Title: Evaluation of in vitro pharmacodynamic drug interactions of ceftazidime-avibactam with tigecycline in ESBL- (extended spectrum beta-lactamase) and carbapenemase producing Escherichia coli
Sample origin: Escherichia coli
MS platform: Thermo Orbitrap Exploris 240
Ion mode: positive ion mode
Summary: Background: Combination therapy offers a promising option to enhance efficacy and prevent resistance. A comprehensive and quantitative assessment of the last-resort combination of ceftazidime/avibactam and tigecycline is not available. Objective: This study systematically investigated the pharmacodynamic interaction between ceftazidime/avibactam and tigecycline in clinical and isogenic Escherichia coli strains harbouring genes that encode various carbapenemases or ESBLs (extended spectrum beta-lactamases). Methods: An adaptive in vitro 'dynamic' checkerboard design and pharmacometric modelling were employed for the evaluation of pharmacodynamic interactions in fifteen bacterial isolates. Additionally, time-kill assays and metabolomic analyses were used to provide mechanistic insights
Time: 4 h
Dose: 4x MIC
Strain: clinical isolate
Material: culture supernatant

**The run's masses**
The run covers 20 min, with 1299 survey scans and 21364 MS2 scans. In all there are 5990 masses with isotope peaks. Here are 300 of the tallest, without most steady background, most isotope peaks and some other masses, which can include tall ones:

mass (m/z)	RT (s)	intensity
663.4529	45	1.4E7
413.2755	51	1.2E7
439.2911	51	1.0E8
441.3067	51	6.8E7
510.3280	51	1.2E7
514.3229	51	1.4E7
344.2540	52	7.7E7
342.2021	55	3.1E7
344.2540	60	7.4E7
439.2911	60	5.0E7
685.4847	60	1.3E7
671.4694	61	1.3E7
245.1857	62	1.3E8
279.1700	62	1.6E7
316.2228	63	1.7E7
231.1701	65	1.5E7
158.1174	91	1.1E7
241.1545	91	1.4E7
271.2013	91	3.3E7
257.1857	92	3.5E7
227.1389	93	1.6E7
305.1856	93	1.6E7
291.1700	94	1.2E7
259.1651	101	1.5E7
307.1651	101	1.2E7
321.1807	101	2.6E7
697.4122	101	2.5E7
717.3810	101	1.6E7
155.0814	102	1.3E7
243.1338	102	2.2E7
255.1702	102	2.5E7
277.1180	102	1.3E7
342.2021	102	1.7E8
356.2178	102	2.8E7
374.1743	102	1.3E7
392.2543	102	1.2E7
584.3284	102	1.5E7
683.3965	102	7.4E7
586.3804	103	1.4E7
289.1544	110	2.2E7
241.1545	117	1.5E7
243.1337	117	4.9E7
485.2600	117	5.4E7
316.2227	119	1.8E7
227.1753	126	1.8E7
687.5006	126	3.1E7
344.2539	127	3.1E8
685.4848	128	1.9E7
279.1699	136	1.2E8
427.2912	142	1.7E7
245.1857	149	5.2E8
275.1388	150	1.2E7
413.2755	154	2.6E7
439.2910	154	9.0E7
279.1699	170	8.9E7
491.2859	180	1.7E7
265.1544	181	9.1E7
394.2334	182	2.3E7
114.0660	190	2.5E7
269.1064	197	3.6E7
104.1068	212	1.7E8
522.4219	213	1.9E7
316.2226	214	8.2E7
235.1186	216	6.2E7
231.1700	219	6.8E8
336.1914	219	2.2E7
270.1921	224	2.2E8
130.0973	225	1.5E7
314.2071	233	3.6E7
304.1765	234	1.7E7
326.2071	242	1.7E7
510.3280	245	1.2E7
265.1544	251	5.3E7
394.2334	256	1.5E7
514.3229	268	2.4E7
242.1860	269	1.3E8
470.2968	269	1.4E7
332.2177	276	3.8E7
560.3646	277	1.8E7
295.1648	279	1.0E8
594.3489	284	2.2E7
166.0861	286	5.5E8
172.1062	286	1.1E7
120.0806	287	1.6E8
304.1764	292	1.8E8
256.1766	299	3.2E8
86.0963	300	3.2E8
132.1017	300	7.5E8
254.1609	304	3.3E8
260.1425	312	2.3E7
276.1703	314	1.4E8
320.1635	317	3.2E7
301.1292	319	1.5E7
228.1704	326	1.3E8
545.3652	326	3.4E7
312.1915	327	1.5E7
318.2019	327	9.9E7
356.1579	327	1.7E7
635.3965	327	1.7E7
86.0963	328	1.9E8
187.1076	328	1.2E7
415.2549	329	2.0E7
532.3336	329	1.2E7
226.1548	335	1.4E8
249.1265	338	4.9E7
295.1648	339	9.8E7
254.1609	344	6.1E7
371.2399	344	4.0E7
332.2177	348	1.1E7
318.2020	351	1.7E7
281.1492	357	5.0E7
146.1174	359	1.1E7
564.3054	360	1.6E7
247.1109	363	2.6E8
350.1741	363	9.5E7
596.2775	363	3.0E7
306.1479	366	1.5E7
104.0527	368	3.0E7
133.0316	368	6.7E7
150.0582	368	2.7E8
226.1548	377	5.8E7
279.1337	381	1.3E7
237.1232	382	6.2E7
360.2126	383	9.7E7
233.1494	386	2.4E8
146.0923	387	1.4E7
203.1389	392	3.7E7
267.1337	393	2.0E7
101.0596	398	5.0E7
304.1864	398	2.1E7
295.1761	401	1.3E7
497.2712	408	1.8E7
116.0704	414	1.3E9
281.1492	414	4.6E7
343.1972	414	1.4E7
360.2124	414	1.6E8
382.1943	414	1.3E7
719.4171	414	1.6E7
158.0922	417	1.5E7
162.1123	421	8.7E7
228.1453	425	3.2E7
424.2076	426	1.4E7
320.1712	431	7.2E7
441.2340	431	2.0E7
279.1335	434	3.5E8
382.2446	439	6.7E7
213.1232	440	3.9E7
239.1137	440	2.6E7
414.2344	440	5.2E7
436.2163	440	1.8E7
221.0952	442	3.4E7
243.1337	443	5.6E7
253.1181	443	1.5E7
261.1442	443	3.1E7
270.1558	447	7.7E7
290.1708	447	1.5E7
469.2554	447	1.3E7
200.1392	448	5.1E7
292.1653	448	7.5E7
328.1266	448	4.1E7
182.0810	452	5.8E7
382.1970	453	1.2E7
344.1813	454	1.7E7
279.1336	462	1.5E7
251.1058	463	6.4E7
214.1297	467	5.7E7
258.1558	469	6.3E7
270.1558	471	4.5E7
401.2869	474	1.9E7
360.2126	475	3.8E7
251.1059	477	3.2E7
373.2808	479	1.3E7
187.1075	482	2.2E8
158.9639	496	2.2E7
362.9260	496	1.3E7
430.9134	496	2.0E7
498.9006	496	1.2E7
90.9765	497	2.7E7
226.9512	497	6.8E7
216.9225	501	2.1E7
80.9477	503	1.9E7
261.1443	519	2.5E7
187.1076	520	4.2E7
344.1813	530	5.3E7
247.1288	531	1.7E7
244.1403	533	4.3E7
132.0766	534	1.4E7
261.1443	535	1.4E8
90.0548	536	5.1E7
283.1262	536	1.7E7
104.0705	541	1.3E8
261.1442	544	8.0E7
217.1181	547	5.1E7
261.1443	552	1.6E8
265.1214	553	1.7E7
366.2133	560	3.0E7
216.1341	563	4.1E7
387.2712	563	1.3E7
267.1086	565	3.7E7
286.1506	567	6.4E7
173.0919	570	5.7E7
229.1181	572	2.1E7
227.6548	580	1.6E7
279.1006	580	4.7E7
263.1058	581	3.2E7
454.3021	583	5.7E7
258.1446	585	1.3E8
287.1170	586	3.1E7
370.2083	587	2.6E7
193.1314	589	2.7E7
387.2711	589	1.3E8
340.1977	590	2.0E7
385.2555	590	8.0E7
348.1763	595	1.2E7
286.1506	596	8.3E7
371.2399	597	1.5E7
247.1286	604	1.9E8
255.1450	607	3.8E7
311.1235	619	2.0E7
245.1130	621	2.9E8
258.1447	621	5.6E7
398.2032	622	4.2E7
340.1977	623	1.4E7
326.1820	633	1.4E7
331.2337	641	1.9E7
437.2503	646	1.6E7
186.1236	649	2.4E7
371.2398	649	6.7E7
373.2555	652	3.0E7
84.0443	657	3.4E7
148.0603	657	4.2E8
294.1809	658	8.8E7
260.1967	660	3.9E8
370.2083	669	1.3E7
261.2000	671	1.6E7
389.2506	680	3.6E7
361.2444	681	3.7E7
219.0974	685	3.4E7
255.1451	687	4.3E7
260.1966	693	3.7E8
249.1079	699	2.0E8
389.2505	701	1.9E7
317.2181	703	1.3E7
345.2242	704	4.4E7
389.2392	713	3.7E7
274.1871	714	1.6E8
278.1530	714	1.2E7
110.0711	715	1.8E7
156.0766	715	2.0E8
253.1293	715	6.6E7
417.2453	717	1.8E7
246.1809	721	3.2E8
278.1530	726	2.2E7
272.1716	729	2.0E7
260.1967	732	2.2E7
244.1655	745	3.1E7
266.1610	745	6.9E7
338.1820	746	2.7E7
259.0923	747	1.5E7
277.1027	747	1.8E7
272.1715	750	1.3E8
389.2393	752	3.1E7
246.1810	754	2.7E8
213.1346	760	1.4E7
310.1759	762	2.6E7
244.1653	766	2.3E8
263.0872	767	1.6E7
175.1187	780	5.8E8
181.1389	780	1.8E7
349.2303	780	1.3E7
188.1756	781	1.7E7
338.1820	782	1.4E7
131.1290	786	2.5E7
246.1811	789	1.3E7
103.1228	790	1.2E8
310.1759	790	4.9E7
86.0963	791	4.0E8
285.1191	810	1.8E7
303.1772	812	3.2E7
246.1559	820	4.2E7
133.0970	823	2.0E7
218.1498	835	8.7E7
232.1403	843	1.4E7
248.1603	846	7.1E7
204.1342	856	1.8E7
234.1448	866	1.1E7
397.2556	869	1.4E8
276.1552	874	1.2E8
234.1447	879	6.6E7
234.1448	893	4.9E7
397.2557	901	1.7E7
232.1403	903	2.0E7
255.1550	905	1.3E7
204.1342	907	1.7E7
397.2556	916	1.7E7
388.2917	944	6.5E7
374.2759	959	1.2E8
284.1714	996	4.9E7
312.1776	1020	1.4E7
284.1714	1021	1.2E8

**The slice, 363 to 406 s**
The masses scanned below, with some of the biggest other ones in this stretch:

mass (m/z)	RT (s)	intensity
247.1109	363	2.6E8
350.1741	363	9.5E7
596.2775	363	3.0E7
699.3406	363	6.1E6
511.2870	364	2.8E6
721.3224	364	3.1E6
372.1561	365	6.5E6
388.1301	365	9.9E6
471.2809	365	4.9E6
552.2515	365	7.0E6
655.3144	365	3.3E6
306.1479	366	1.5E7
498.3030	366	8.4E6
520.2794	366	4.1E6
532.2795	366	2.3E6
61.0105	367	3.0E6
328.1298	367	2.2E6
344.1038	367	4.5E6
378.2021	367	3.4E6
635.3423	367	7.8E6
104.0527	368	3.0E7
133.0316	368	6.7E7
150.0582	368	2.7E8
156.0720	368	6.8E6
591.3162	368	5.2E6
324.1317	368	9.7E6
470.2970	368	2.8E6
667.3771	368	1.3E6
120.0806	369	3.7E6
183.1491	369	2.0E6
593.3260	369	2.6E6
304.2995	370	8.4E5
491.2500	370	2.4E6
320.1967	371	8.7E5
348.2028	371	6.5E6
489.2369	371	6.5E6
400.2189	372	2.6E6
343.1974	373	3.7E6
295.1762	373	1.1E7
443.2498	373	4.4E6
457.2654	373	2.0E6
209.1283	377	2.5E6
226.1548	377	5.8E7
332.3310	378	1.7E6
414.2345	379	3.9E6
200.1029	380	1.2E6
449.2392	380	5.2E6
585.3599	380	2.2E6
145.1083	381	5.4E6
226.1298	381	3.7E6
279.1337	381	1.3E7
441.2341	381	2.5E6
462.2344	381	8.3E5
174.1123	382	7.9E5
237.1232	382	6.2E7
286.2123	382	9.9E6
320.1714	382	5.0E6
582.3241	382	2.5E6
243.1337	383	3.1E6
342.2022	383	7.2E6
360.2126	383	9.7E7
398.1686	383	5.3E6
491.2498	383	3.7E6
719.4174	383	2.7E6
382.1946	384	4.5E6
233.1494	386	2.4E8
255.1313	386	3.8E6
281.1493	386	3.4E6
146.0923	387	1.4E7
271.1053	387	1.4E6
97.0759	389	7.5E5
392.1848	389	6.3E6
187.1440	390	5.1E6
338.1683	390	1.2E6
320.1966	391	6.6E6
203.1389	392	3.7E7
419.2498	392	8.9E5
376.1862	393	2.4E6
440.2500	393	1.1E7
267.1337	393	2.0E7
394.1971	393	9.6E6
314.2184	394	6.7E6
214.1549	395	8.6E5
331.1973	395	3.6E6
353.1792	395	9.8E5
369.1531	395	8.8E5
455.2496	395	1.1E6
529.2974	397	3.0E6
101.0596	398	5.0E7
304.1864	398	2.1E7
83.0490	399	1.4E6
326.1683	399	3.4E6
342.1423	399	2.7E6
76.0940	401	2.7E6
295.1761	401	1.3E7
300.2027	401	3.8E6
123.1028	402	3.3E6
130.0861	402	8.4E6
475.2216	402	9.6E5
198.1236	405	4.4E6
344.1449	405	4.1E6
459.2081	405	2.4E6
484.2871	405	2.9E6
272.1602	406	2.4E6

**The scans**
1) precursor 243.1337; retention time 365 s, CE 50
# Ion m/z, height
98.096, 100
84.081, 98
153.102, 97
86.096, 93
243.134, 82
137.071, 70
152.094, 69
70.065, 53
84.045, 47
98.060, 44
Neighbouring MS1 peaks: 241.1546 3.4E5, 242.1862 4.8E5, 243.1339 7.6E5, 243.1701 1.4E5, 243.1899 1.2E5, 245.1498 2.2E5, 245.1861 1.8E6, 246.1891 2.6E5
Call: Composition C11H19N2O4+; not identified further. Estimated probability 0.99.
Peak formulas, by exact mass:
- 70.065 C4H8N+
- 84.045 C4H6NO+
- 84.081 C5H10N+
- 86.096 C5H12N+
- 98.060 C5H8NO+
- 98.096 C6H12N+
- 137.071 C7H9N2O+
- 152.094 C8H12N2O+•
- 153.102 C8H13N2O+
- 243.134 C11H19N2O4+ precursor

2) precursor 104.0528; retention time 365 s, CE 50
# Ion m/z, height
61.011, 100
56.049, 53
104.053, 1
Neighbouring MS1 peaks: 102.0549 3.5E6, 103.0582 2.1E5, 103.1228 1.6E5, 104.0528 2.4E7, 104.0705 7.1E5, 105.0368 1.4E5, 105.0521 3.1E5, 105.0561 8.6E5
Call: Composition C4H10NS+; not identified further. May be an in-source fragment. Estimated probability 1.00.
Peak formulas, by exact mass:
- 56.049 C3H6N+
- 61.011 C2H5S+
- 104.053 C4H10NS+ precursor

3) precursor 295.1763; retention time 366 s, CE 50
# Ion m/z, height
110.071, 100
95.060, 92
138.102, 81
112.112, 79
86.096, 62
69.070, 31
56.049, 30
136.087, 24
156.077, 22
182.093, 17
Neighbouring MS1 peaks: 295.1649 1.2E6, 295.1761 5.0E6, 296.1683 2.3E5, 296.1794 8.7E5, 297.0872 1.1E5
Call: Ion C14H23N4O3+, likely [M+H]+ of C14H22N4O3; structure open. Estimated probability 0.80. Likely class: Carboxylic acids and derivatives.
Peak formulas, by exact mass:
- 56.049 C3H6N+
- 69.070 C5H9+
- 86.096 C5H12N+
- 95.060 C5H7N2+
- 110.071 C5H8N3+
- 112.112 C7H14N+
- 136.087 C7H10N3+
- 138.102 C7H12N3+
- 156.077 C6H10N3O2+
- 182.093 C8H12N3O2+

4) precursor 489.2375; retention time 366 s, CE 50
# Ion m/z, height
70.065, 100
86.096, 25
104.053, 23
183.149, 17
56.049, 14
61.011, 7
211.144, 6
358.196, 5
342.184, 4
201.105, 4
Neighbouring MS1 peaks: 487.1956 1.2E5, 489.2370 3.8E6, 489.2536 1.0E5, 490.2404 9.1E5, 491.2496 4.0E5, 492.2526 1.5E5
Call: Ion C21H37N4O7S+, likely [M+H]+ of C21H36N4O7S; structure open. Estimated probability 0.97. Likely class: Polypeptides.
Structure candidates for C21H36N4O7S [M+H]+, most likely first:
- CCC(C)C(NC(=O)C1CCCN1C(=O)C(N)CCSC)C(=O)NC(CCC(=O)O)C(=O)O (in silico), p=0.15
- none of these, p=0.85
Peak formulas, by exact mass:
- 56.049 C3H6N+
- 61.011 C2H5S+
- 70.065 C4H8N+
- 86.096 C5H12N+
- 104.053 C4H10NS+
- 183.149 C10H19N2O+
- 201.105 C9H17N2OS+
- 211.144 C11H19N2O2+
- 342.184 C16H28N3O3S+
- 358.196 C16H28N3O6+

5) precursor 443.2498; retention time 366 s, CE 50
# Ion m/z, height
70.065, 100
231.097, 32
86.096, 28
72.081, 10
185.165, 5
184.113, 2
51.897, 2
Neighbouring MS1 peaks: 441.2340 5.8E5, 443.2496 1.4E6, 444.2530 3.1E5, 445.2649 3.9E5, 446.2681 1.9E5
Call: Ion C20H35N4O7+, likely [M+H]+ of C20H34N4O7; structure open. Estimated probability 0.99.
Structure candidates for C20H34N4O7 [M+H]+, most likely first:
- CCC(C)C(N)C(=O)NC(C(=O)N1CCCC1C(=O)NC(CC(=O)O)C(=O)O)C(C)C (in silico), p=0.08
- CCC(C)C(NC(=O)C(N)C(C)C)C(=O)N1CCCC1C(=O)NC(CC(=O)O)C(=O)O (in silico), p=0.03
- none of these, p=0.89
Peak formulas, by exact mass:
- 70.065 C4H8N+
- 72.081 C4H10N+
- 86.096 C5H12N+
- 185.165 C10H21N2O+
- 231.097 C9H15N2O5+

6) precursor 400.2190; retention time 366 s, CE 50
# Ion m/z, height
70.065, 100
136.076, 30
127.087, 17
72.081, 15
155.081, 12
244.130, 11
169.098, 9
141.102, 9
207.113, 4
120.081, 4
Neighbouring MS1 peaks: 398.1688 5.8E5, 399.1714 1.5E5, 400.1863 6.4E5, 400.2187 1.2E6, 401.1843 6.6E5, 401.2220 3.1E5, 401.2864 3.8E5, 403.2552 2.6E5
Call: Ion C17H30N5O6+, likely [M+H]+ of C17H29N5O6; structure open. Estimated probability 0.98. Likely class: Polypeptides.
Structure candidates for C17H29N5O6 [M+H]+, most likely first:
- CC(NC(=O)C1CCCN1C(=O)CNC(=O)C(N)C(C)C)C(=O)NCC(=O)O (in silico), p=0.20
- none of these, p=0.80
Peak formulas, by exact mass:
- 70.065 C4H8N+
- 72.081 C4H10N+
- 120.081 C8H10N+
- 127.087 C6H11N2O+
- 136.076 C8H10NO+
- 141.102 C7H13N2O+
- 155.081 C7H11N2O2+
- 169.098 C8H13N2O2+
- 207.113 C11H15N2O2+
- 244.130 C10H18N3O4+

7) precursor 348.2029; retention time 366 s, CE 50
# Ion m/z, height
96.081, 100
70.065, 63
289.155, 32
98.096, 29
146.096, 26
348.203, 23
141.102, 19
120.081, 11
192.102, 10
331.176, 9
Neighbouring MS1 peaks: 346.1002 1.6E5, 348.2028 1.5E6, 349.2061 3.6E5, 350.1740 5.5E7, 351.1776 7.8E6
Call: Composition C17H26N5O3+; not identified further. Estimated probability 0.93. Likely class: Carboxylic acids and derivatives.
Peak formulas, by exact mass:
- 70.065 C4H8N+
- 96.081 C6H10N+
- 98.096 C6H12N+
- 120.081 C8H10N+
- 141.102 C7H13N2O+
- 146.096 C10H12N+
- 192.102 C11H14NO2+
- 289.155 C16H21N2O3+
- 331.176 C17H23N4O3+
- 348.203 C17H26N5O3+ precursor

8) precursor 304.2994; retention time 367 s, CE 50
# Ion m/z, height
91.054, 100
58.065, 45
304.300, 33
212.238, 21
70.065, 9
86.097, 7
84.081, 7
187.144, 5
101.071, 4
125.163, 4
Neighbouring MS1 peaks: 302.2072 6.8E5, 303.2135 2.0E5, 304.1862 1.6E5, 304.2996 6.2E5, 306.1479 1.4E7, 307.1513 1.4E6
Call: Composition C21H38N+; not identified further. Estimated probability 1.00. Likely class: Benzene and substituted derivatives.
Peak formulas, by exact mass:
- 58.065 C3H8N+
- 70.065 C4H8N+
- 84.081 C5H10N+
- 86.097 C5H12N+
- 91.054 C7H7+
- 212.238 C14H30N+
- 304.300 C21H38N+ precursor

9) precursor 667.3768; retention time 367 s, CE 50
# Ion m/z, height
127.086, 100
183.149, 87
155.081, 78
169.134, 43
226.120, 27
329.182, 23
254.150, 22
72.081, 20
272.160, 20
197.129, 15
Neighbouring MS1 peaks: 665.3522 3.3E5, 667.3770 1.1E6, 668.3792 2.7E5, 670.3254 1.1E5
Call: Composition C30H51N8O9+; not identified further. Estimated probability 0.94. Likely class: Polypeptides.
Peak formulas, by exact mass:
- 72.081 C4H10N+
- 127.086 C6H11N2O+
- 155.081 C7H11N2O2+
- 169.134 C9H17N2O+
- 183.149 C10H19N2O+
- 197.129 C10H17N2O2+
- 226.120 C12H18O4+•
- 254.150 C12H20N3O3+
- 272.160 C12H22N3O4+
- 329.182 C14H25N4O5+

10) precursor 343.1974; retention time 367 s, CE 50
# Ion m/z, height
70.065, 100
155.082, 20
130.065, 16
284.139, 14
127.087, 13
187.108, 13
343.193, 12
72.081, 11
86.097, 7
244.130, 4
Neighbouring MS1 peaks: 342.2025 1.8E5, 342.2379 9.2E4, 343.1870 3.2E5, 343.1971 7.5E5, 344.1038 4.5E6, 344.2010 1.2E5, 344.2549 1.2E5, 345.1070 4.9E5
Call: Ion C15H27N4O5+, likely [M+H]+ of C15H26N4O5; structure open. Estimated probability 0.98. Likely class: Polypeptides.
Structure candidates for C15H26N4O5 [M+H]+, most likely first:
- CC(NC(=O)C1CCCN1C(=O)CNC(=O)C(N)C(C)C)C(=O)O (in silico), p=0.23
- none of these, p=0.77
Peak formulas, by exact mass:
- 70.065 C4H8N+
- 72.081 C4H10N+
- 86.097 C5H12N+
- 127.087 C6H11N2O+
- 130.065 C9H8N+
- 155.082 C7H11N2O2+
- 187.108 C8H15N2O3+

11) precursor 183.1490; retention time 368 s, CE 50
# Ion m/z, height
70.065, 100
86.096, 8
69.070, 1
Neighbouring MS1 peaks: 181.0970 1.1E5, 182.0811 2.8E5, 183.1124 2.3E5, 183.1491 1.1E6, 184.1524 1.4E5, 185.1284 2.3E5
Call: Comes out with scan 4, which has this ion among its fragments, so it may be a piece formed before the scan. Without that clue: Composition C10H19N2O+; not identified further. Estimated probability 1.00. Likely class: Carboxylic acids and derivatives. May be an in-source fragment.
Peak formulas, by exact mass:
- 70.065 C4H8N+
- 86.096 C5H12N+

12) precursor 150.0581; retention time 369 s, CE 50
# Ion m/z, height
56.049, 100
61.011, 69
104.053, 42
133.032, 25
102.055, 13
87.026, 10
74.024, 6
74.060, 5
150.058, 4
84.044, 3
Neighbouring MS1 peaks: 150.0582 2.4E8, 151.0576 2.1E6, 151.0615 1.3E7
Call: [M+H]+ of Methionine (C5H11NO2S); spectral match. CSCCC(N)C(=O)O. (Organic acids and derivatives / Carboxylic acids and derivatives).
Peak formulas, by exact mass:
- 56.049 C3H6N+
- 61.011 C2H5S+
- 74.024 C2H4NO2+
- 74.060 C3H8NO+
- 84.044 C4H6NO+
- 87.026 C4H7S+
- 102.055 C4H8NO2+
- 104.053 C4H10NS+
- 133.032 C5H9O2S+
- 150.058 C5H12NO2S+ precursor

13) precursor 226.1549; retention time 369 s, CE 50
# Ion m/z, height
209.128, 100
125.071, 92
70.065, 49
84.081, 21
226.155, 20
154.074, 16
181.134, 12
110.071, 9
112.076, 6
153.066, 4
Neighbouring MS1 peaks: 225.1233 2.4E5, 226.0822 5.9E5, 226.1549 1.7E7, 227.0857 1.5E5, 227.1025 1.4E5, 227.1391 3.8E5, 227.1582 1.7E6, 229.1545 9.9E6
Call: Ion C11H20N3O2+, likely [M+H]+ of C11H19N3O2; structure open. Estimated probability 0.83.
Peak formulas, by exact mass:
- 70.065 C4H8N+
- 84.081 C5H10N+
- 110.071 C5H8N3+
- 112.076 C6H10NO+
- 125.071 C6H9N2O+
- 153.066 C7H9N2O2+
- 154.074 C7H10N2O2+•
- 181.134 C10H17N2O+
- 209.128 C11H17N2O2+
- 226.155 C11H20N3O2+ precursor

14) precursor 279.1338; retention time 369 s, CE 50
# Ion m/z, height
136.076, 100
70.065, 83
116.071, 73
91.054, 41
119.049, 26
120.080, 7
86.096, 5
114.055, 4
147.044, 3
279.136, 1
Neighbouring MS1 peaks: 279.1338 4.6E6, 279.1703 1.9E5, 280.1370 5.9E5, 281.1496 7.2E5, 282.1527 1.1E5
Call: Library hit: tyrosyl-proline; C14H18N2O4; [M+H]+; NC(Cc1ccc(O)cc1)C(=O)N1CCCC1C(=O)O.
Peak formulas, by exact mass:
- 70.065 C4H8N+ pyrrolinium (proline/pyrrolidine immonium)
- 86.096 C5H12N+
- 91.054 C7H7+ benzyl/tropylium
- 114.055 C5H8NO2+ (piece *N1CCCC1C(=O)O)
- 116.071 C5H10NO2+ (piece *N1CCCC1C(=O)O)
- 119.049 C8H7O+
- 120.080 C8H10N+ phenylalanine immonium
- 136.076 C8H10NO+ tyrosine immonium
- 147.044 C9H7O2+
- 279.136 C14H19N2O4+ precursor

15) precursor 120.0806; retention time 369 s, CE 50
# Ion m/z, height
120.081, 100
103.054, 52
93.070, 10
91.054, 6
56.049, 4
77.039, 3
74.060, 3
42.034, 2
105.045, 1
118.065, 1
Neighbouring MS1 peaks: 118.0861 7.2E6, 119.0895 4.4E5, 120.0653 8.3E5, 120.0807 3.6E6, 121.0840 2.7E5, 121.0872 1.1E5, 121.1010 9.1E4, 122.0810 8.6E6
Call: Composition C8H10N+; not identified further. May be an in-source fragment. Estimated probability 1.00.
Peak formulas, by exact mass:
- 56.049 C3H6N+
- 77.039 C6H5+
- 91.054 C7H7+
- 93.070 C7H9+
- 103.054 C8H7+
- 120.081 C8H10N+ precursor

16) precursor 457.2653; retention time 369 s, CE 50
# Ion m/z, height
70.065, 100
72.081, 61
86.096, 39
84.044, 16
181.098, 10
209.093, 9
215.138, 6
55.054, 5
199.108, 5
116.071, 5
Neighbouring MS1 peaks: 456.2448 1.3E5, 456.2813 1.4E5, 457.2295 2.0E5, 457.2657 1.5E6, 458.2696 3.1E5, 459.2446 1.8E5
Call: Composition C21H37N4O7+; not identified further. Estimated probability 0.98.
Peak formulas, by exact mass:
- 55.054 C4H7+
- 70.065 C4H8N+
- 72.081 C4H10N+
- 84.044 C4H6NO+
- 86.096 C5H12N+
- 116.071 C5H10NO2+
- 181.098 C9H13N2O2+
- 199.108 C9H15N2O3+
- 209.093 C10H13N2O3+
- 215.138 C10H19N2O3+

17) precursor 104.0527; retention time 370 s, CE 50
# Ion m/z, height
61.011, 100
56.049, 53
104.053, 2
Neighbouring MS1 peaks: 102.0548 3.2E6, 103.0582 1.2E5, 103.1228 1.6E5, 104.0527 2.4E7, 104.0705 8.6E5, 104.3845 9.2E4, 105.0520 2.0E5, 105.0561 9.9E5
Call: Comes out with scan 12, whose fragments include this mass, so it may be a piece formed before the scan. Going by this scan only: Composition C4H10NS+; not identified further. May be an in-source fragment. Estimated probability 1.00.
Peak formulas, by exact mass:
- 56.049 C3H6N+
- 61.011 C2H5S+
- 104.053 C4H10NS+ precursor

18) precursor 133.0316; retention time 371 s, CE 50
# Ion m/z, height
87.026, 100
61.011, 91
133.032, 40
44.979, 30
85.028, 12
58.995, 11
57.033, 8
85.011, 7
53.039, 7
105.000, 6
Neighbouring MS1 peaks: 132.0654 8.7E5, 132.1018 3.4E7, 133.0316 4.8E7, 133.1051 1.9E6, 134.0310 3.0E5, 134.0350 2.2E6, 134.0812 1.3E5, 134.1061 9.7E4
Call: Appears at about the same time as scan 12, and the two masses fit one molecule, C5H11NO2S, as [M+H]+ there and [M+H-NH3]+ here. So this ion is probably C5H9O2S+.
Peak formulas, by exact mass:
- 44.979 CHS+
- 53.039 C4H5+
- 57.033 C3H5O+
- 58.995 C2H3S+
- 61.011 C2H5S+
- 85.011 C4H5S+
- 85.028 C4H5O2+
- 87.026 C4H7S+
- 105.000 C3H5O2S+
- 133.032 C5H9O2S+ precursor

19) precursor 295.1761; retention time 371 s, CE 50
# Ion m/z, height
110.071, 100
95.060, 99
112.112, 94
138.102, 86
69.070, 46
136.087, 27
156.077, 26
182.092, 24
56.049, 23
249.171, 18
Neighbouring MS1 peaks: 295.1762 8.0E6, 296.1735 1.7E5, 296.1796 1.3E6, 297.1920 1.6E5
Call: Ion C14H23N4O3+, likely [M+H]+ of C14H22N4O3; structure open. Estimated probability 0.80. Likely class: Carboxylic acids and derivatives.
Peak formulas, by exact mass:
- 56.049 C3H6N+
- 69.070 C5H9+
- 95.060 C5H7N2+
- 110.071 C5H8N3+
- 112.112 C7H14N+
- 136.087 C7H10N3+
- 138.102 C7H12N3+
- 156.077 C6H10N3O2+
- 182.092 C8H12N3O2+
- 249.171 C13H21N4O+

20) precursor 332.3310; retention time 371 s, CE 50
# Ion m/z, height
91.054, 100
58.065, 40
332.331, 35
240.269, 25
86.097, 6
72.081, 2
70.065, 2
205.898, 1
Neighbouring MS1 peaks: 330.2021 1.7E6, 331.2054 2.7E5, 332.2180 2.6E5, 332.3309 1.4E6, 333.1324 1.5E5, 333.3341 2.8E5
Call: Composition C23H42N+; not identified further. Estimated probability 1.00. Likely class: Benzene and substituted derivatives.
Peak formulas, by exact mass:
- 58.065 C3H8N+
- 86.097 C5H12N+
- 91.054 C7H7+
- 240.269 C16H34N+
- 332.331 C23H42N+ precursor

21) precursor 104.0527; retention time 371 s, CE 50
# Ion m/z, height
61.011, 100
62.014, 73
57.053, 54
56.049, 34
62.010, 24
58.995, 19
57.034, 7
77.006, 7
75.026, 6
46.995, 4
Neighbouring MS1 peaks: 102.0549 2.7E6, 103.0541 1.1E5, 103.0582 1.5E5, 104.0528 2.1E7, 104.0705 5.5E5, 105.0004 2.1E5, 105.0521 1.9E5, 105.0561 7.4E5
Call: Comes out with scan 12, which has this ion among its fragments, so it may be a piece formed before the scan. Without that clue: Ion C4H10NS+, likely [M+H]+ of C4H9NS; structure open. Estimated probability 0.94.
Structure candidates for C4H9NS [M+H]+, most likely first:
- CSCCC=N (in silico), p=0.12
- 3-methylsulfanylazetidine, CSC1CNC1, p=0.06
- 2-methyl-1,3-thiazolidine, CC1NCCS1, p=0.04
- none of these, p=0.78
Peak formulas, by exact mass:
- 46.995 CH3S+
- 56.049 C3H6N+
- 58.995 C2H3S+
- 61.011 C2H5S+
- 75.026 C3H7S+

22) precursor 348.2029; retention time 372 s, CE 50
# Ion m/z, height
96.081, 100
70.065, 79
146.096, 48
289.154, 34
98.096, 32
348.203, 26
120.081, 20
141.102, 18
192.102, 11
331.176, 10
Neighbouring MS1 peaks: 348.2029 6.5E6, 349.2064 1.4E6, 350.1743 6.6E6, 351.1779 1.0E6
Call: Composition C17H26N5O3+; not identified further. Estimated probability 0.93. Likely class: Carboxylic acids and derivatives.
Peak formulas, by exact mass:
- 70.065 C4H8N+
- 96.081 C6H10N+
- 98.096 C6H12N+
- 120.081 C8H10N+
- 141.102 C7H13N2O+
- 146.096 C10H12N+
- 192.102 C11H14NO2+
- 289.154 C16H21N2O3+
- 331.176 C17H23N4O3+
- 348.203 C17H26N5O3+ precursor

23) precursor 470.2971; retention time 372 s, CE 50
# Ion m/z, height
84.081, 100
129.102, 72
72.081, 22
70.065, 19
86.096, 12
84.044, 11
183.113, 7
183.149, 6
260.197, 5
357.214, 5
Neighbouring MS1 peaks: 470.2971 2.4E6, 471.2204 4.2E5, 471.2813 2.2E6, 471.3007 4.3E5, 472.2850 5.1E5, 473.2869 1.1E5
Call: Ion C22H40N5O6+, likely [M+H]+ of C22H39N5O6; structure open. Estimated probability 0.96.
Peak formulas, by exact mass:
- 70.065 C4H8N+
- 72.081 C4H10N+
- 84.044 C4H6NO+
- 84.081 C5H10N+
- 86.096 C5H12N+
- 129.102 C6H13N2O+
- 183.113 C9H15N2O2+
- 183.149 C10H19N2O+
- 260.197 C12H26N3O3+
- 357.214 C16H29N4O5+

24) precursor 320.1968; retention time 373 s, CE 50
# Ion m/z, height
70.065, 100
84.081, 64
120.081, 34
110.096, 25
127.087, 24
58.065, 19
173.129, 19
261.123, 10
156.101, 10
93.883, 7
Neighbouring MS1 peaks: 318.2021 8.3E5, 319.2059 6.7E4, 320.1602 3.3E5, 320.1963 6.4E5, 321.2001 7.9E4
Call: Best ion formula, uncertain: C17H26N3O3+. Estimated probability 0.69.
Peak formulas, by exact mass:
- 58.065 C3H8N+
- 70.065 C4H8N+
- 84.081 C5H10N+
- 110.096 C7H12N+
- 120.081 C8H10N+
- 127.087 C6H11N2O+
- 156.101 C8H14NO2+
- 173.129 C8H17N2O2+
- 261.123 C14H17N2O3+

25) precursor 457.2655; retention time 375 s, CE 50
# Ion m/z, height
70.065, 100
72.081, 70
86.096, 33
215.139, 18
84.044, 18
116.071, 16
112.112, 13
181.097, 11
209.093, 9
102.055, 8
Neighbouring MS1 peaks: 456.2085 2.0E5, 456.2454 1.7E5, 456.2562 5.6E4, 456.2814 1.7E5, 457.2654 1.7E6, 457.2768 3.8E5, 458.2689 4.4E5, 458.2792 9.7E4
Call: Composition C21H37N4O7+; not identified further. Estimated probability 0.98.
Peak formulas, by exact mass:
- 70.065 C4H8N+
- 72.081 C4H10N+
- 84.044 C4H6NO+
- 86.096 C5H12N+
- 102.055 C4H8NO2+
- 112.112 C7H14N+
- 116.071 C5H10NO2+
- 181.097 C9H13N2O2+
- 209.093 C10H13N2O3+
- 215.139 C10H19N2O3+

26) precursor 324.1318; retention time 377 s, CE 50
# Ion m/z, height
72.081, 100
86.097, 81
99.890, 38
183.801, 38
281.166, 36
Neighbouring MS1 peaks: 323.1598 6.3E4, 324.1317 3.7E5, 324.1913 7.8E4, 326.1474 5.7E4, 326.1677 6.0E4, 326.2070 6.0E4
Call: Composition C13H23KN3O4+; not identified further. Another ion of the same compound would help confirm this. Estimated probability 0.92.
Peak formulas, by exact mass:
- 72.081 C4H10N+
- 86.097 C5H12N+

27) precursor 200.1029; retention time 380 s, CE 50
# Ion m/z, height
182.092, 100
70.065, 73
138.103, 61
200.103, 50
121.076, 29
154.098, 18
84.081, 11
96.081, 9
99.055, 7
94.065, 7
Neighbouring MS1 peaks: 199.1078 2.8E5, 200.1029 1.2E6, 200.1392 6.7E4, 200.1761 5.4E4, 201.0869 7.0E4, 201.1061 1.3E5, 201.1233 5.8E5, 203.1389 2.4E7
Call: Ion C8H14N3O3+, likely [M+H]+ of C8H13N3O3; structure open. Estimated probability 0.75.
Peak formulas, by exact mass:
- 70.065 C4H8N+
- 84.081 C5H10N+
- 94.065 C6H8N+
- 96.081 C6H10N+
- 99.055 C4H7N2O+
- 121.076 C7H9N2+
- 138.103 C7H12N3+
- 154.098 C7H12N3O+
- 182.092 C8H12N3O2+
- 200.103 C8H14N3O3+ precursor

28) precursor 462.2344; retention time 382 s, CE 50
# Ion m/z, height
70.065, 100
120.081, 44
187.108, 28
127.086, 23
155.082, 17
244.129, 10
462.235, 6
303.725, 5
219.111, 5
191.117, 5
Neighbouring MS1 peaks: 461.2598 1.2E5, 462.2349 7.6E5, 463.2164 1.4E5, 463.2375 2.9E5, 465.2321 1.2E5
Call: Ion C22H32N5O6+, likely [M+H]+ of C22H31N5O6; structure open. Estimated probability 1.00. Likely class: Polypeptides.
Structure candidates for C22H31N5O6 [M+H]+, most likely first:
- CC(NC(=O)C1CCCN1C(=O)CNC(=O)C(C)NC(=O)C(N)Cc1ccccc1)C(=O)O (in silico), p=0.14
- CC(N)C(=O)NC(Cc1ccccc1)C(=O)NCC(=O)N1CCCC1C(=O)NC(C)C(=O)O (in silico), p=0.07
- none of these, p=0.79
Peak formulas, by exact mass:
- 70.065 C4H8N+
- 120.081 C8H10N+
- 127.086 C6H11N2O+
- 155.082 C7H11N2O2+
- 187.108 C8H15N2O3+
- 244.129 C10H18N3O4+
- 462.235 C22H32N5O6+ precursor

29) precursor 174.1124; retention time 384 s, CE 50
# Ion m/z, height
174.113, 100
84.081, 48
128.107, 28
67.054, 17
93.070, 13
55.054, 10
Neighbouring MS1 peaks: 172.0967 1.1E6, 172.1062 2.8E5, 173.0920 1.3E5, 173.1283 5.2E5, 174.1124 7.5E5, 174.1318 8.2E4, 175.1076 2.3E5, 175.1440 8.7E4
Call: Ion C8H16NO3+, likely [M+H]+ of C8H15NO3; structure open. Estimated probability 0.98.
Structure candidates for C8H15NO3 [M+H]+, most likely first:
- 2-amino-8-oxooctanoic acid, NC(CCCCCC=O)C(=O)O, p=0.07
- O=C(O)C(O)CC1CCCCN1 (in silico), p=0.05
- none of these, p=0.88
Peak formulas, by exact mass:
- 55.054 C4H7+
- 67.054 C5H7+
- 84.081 C5H10N+
- 93.070 C7H9+
- 128.107 C7H14NO+
- 174.113 C8H16NO3+ precursor

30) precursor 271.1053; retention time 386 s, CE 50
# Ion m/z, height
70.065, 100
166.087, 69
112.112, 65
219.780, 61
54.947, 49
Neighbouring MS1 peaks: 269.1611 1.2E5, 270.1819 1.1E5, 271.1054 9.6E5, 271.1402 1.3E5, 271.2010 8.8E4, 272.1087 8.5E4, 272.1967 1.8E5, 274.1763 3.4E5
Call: Ion C10H20KN2O4+, likely [M+K]+ of C10H20N2O4; structure open. Estimated probability 0.93. Likely class: Carboxylic acids and derivatives. Another ion of the same compound would help confirm this.
Peak formulas, by exact mass:
- 70.065 C4H8N+
- 112.112 C7H14N+
- 166.087 C9H12NO2+

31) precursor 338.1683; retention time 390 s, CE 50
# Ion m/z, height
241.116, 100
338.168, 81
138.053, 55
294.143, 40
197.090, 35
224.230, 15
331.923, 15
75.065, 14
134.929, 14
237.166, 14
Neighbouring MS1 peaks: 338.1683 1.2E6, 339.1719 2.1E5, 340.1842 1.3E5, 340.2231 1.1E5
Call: Ion C14H25N3NaO5+, likely [M+Na]+ of C14H25N3O5; structure open. Estimated probability 0.97.
Structure candidates for C14H25N3O5 [M+Na]+, most likely first:
- Thr-Val-Pro, CC(C)C(NC(=O)C(N)C(C)O)C(=O)N1CCCC1C(=O)O, p=0.49
- none of these, p=0.51
Peak formulas, by exact mass:
- 138.053 C5H9NNaO2+
- 197.090 C7H14N2NaO3+
- 241.116 C9H18N2NaO4+
- 294.143 C12H21N3NaO4+
- 338.168 C14H25N3NaO5+ precursor

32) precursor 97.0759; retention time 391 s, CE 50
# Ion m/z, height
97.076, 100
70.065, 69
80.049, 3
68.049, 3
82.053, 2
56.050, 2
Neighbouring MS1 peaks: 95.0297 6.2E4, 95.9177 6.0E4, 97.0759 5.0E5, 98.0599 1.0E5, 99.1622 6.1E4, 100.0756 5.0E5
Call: Composition C5H9N2+; not identified further. Estimated probability 1.00.
Peak formulas, by exact mass:
- 68.049 C4H6N+
- 70.065 C4H8N+
- 80.049 C5H6N+
- 97.076 C5H9N2+ precursor

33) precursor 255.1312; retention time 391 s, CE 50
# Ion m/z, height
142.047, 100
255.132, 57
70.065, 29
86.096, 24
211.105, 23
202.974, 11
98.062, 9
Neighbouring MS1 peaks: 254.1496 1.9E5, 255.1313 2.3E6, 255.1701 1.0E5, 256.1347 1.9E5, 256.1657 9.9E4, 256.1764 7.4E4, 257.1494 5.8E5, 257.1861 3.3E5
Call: Comes out with scan 30, and the two masses fit one molecule, C10H20N2O4, as [M+K]+ there and [M+Na]+ here. The ion is then C10H20N2NaO4+.
Peak formulas, by exact mass:
- 70.065 C4H8N+
- 86.096 C5H12N+
- 142.047 C4H9NNaO3+
- 211.105 C8H16N2NaO3+
- 255.132 C10H20N2NaO4+ precursor

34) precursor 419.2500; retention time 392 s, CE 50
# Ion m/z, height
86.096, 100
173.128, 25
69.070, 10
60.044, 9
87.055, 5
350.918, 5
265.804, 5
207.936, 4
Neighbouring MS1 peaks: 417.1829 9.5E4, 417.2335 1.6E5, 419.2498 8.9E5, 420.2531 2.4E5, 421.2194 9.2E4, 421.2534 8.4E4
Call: Ion C18H35N4O7+, likely [M+H]+ of C18H34N4O7; structure open. Estimated probability 0.94. Likely class: Polypeptides.
Peak formulas, by exact mass:
- 60.044 C2H6NO+
- 69.070 C5H9+
- 86.096 C5H12N+
- 87.055 C3H7N2O+
- 173.128 C8H17N2O2+

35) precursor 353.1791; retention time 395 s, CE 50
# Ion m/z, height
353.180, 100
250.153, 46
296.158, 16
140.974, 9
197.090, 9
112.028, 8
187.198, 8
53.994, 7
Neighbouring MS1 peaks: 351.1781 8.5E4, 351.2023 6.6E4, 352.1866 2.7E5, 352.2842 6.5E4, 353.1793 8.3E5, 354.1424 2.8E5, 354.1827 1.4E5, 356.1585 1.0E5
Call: Ion C14H26N4NaO5+, likely [M+Na]+ of C14H26N4O5; structure open. Estimated probability 0.95.
Structure candidates for C14H26N4O5 [M+Na]+, most likely first:
- CC(C)C(N)C(=O)NCC(=O)NC(C(=O)NCC(=O)O)C(C)C (in silico), p=0.13
- CC(C)C(NC(=O)CN)C(=O)NC(C(=O)NCC(=O)O)C(C)C (in silico), p=0.05
- none of these, p=0.82
Peak formulas, by exact mass:
- 197.090 C7H14N2NaO3+
- 250.153 C11H21N3NaO2+
- 296.158 C12H23N3NaO4+
- 353.180 C14H26N4NaO5+ precursor

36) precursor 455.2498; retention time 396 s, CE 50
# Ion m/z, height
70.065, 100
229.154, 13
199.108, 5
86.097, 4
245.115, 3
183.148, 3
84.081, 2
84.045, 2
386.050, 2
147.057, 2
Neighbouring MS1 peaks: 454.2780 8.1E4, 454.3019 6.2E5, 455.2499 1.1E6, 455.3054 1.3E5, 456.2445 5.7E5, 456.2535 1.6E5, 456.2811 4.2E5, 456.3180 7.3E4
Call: Composition C21H35N4O7+; not identified further. Estimated probability 1.00.
Peak formulas, by exact mass:
- 70.065 C4H8N+
- 199.108 C9H15N2O3+
- 229.154 C11H21N2O3+

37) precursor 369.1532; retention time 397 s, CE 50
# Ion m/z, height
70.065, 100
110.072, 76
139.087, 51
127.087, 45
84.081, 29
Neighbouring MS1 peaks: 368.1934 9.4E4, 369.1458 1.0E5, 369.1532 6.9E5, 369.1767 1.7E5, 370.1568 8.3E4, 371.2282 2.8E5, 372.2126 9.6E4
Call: Appears at about the same time as scan 35, and together they fit one molecule, C14H26N4O5, as [M+Na]+ there and [M+K]+ here. So this ion is probably C14H26KN4O5+.
Peak formulas, by exact mass:
- 70.065 C4H8N+
- 84.081 C5H10N+
- 110.072 C5H8N3+
- 127.087 C6H11N2O+
- 139.087 C7H11N2O+

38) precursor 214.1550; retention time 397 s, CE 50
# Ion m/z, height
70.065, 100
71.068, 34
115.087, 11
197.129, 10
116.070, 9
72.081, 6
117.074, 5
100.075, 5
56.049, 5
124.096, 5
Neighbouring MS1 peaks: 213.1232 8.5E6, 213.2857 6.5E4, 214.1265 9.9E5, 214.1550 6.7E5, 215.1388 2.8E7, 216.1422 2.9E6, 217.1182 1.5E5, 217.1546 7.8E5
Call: Composition C10H20N3O2+; not identified further. Estimated probability 1.00.
Peak formulas, by exact mass:
- 56.049 C3H6N+
- 70.065 C4H8N+
- 72.081 C4H10N+
- 100.075 C5H10NO+
- 115.087 C5H11N2O+
- 116.070 C5H10NO2+
- 197.129 C10H17N2O2+

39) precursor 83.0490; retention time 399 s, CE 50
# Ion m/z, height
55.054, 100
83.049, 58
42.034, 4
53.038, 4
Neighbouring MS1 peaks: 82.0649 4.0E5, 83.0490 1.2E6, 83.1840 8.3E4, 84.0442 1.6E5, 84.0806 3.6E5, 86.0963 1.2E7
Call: Composition C5H7O+; not identified further. Estimated probability 1.00.
Peak formulas, by exact mass:
- 53.038 C4H5+
- 55.054 C4H7+
- 83.049 C5H7O+ precursor

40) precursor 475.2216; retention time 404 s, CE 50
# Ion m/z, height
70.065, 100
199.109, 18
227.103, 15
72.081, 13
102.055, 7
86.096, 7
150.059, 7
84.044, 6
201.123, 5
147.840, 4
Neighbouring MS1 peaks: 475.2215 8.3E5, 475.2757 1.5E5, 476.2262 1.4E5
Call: Ion C20H35N4O7S+, likely [M+H]+ of C20H34N4O7S; structure open. Estimated probability 0.98. Likely class: Polypeptides.
Structure candidates for C20H34N4O7S [M+H]+, most likely first:
- CSCCC(NC(=O)C(NC(=O)C(CCC(=O)O)NC(=O)C1CCCN1)C(C)C)C(=O)O (in silico), p=0.21
- none of these, p=0.79
Peak formulas, by exact mass:
- 70.065 C4H8N+
- 72.081 C4H10N+
- 84.044 C4H6NO+
- 86.096 C5H12N+
- 102.055 C4H8NO2+
- 150.059 C5H12NO2S+
- 201.123 C9H17N2O3+
- 227.103 C10H15N2O4+

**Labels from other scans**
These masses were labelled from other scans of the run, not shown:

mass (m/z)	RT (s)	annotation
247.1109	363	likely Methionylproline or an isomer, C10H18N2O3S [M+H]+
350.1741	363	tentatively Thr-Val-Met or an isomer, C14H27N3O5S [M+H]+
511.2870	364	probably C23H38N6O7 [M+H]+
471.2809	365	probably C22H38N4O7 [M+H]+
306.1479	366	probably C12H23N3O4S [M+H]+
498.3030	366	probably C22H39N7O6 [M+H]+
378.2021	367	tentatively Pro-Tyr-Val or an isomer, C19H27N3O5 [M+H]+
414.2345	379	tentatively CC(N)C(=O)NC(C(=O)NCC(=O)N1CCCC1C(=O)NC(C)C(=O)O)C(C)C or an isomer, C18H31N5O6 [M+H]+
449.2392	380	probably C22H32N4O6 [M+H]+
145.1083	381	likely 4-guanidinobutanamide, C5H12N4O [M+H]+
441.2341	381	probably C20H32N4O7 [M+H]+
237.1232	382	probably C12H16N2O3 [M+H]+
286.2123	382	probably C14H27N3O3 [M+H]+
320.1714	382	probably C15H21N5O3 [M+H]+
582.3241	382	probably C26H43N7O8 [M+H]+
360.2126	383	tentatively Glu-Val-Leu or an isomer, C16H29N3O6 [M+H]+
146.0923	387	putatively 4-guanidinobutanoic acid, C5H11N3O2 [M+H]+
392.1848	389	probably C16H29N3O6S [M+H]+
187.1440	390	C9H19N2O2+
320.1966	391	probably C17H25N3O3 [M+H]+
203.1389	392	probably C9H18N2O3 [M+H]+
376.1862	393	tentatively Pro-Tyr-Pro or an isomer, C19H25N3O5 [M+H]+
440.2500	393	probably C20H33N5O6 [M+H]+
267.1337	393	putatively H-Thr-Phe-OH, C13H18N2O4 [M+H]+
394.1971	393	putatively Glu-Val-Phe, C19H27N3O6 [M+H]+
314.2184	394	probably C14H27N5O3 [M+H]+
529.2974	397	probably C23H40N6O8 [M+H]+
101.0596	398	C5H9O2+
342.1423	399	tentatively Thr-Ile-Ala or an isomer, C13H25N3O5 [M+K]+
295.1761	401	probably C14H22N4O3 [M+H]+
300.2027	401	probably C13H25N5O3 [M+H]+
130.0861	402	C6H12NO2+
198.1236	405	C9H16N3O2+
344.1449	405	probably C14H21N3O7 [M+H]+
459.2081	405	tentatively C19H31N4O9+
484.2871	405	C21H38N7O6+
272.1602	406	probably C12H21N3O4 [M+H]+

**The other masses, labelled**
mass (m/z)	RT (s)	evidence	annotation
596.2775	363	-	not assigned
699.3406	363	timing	probably [2M+H]+ of the molecule that gives 350.1741 (tentatively Thr-Val-Met or an isomer)
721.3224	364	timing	probably [2M+Na]+ of the molecule that gives 350.1741 (tentatively Thr-Val-Met or an isomer)
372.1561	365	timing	probably [M+Na]+ of the molecule that gives 350.1741 (tentatively Thr-Val-Met or an isomer)
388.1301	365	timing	probably [M+K]+ of the molecule that gives 350.1741 (tentatively Thr-Val-Met or an isomer)
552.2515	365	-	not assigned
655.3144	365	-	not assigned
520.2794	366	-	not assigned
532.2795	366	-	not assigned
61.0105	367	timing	probably an in-source fragment of the molecule that gives 150.0582 (putatively Methionine)
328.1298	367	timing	probably [M+Na]+ of the molecule that gives 306.1479 (C12H23N3O4S)
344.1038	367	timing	probably [M+K]+ of the molecule that gives 306.1479 (C12H23N3O4S)
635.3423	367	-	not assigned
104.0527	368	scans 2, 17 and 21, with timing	C4H10NS+, probably an in-source fragment of the molecule that gives 150.0582 (putatively Methionine)
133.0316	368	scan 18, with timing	probably [M+H-NH3]+ of the molecule that gives 150.0582 (putatively Methionine)
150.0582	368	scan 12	putatively Methionine, C5H11NO2S [M+H]+
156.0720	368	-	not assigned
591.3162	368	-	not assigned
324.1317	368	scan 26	probably C13H23KN3O4+
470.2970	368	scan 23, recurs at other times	probably C22H39N5O6 [M+H]+ (perhaps background, or a peak's tail)
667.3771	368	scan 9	C30H51N8O9+
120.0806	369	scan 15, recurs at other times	C8H10N+ (perhaps background, or a peak's tail)
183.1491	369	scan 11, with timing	C10H19N2O+, probably an in-source fragment of the molecule that gives 489.2369 (C21H36N4O7S)
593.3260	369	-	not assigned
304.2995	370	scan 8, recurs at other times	C21H38N+ (perhaps background, or a peak's tail)
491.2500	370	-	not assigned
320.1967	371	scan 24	tentatively C17H26N3O3+
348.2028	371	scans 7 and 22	C17H26N5O3+
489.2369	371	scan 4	probably C21H36N4O7S [M+H]+
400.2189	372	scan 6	probably C17H29N5O6 [M+H]+
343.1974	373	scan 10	probably C15H26N4O5 [M+H]+
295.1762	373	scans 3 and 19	probably C14H22N4O3 [M+H]+
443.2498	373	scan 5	probably C20H34N4O7 [M+H]+
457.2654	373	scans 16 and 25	C21H37N4O7+
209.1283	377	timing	probably [M+H-NH3]+ of the molecule that gives 226.1548 (C11H19N3O2)
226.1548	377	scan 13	probably C11H19N3O2 [M+H]+
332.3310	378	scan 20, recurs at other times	C23H42N+ (perhaps background, or a peak's tail)
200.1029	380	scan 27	probably C8H13N3O3 [M+H]+
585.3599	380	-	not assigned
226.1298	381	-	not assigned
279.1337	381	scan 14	putatively tyrosyl-proline, C14H18N2O4 [M+H]+
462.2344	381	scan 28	probably C22H31N5O6 [M+H]+
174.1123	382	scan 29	probably C8H15NO3 [M+H]+
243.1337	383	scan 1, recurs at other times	C11H19N2O4+ (perhaps background, or a peak's tail)
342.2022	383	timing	probably [M+H-H2O]+ of the molecule that gives 360.2126 (tentatively Glu-Val-Leu or an isomer)
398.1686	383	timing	probably [M+K]+ of the molecule that gives 360.2126 (tentatively Glu-Val-Leu or an isomer)
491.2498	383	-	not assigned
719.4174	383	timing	probably [2M+H]+ of the molecule that gives 360.2126 (tentatively Glu-Val-Leu or an isomer)
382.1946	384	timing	probably [M+Na]+ of the molecule that gives 360.2126 (tentatively Glu-Val-Leu or an isomer)
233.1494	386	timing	probably [M+H]+ of the molecule that gives 255.1313 (C10H20N2O4)
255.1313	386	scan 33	probably C10H20N2O4 [M+Na]+
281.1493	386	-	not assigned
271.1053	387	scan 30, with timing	probably [M+K]+ of the molecule that gives 255.1313 (C10H20N2O4)
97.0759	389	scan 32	C5H9N2+
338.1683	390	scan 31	probably C14H25N3O5 [M+Na]+
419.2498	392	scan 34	probably C18H34N4O7 [M+H]+
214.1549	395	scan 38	C10H20N3O2+
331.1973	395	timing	probably [M+H]+ of the molecule that gives 353.1792 (C14H26N4O5)
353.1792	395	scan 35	probably C14H26N4O5 [M+Na]+
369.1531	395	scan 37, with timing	probably [M+K]+ of the molecule that gives 353.1792 (C14H26N4O5)
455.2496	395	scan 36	C21H35N4O7+
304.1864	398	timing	probably [M+H]+ of the molecule that gives 342.1423 (tentatively Thr-Ile-Ala or an isomer)
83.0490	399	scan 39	C5H7O+
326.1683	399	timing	probably [M+Na]+ of the molecule that gives 342.1423 (tentatively Thr-Ile-Ala or an isomer)
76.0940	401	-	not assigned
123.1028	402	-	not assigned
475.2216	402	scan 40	probably C20H34N4O7S [M+H]+

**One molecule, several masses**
- At 363 s, 5 masses probably come from one molecule, tentatively Thr-Val-Met or an isomer (C14H27N3O5S): 350.1741 [M+H]+, 372.1561 [M+Na]+, 388.1301 [M+K]+, 699.3406 [2M+H]+ and 721.3224 [2M+Na]+.
- At 366 s, 3 masses probably come from one molecule, C12H23N3O4S: 306.1479 [M+H]+, 328.1298 [M+Na]+ and 344.1038 [M+K]+.
- At 368 s, 4 masses probably come from one molecule, putatively Methionine (C5H11NO2S): 150.0582 [M+H]+, 133.0316 [M+H-NH3]+, 61.0105 fragment and 104.0527 fragment.
- At 371 s, 2 masses probably come from one molecule, C21H36N4O7S: 489.2369 [M+H]+ and 183.1491 fragment.
- At 377 s, 2 masses probably come from one molecule, C11H19N3O2: 226.1548 [M+H]+ and 209.1283 [M+H-NH3]+.
- At 383 s, 5 masses probably come from one molecule, tentatively Glu-Val-Leu or an isomer (C16H29N3O6): 360.2126 [M+H]+, 382.1946 [M+Na]+, 398.1686 [M+K]+, 342.2022 [M+H-H2O]+ and 719.4174 [2M+H]+.
- At 386 s, 3 masses probably come from one molecule, C10H20N2O4: 255.1313 [M+Na]+, 233.1494 [M+H]+ and 271.1053 [M+K]+.
- At 395 s, 3 masses probably come from one molecule, C14H26N4O5: 353.1792 [M+Na]+, 331.1973 [M+H]+ and 369.1531 [M+K]+.
- At 399 s, 3 masses probably come from one molecule, tentatively Thr-Ile-Ala or an isomer (C13H25N3O5): 342.1423 [M+K]+, 304.1864 [M+H]+ and 326.1683 [M+Na]+.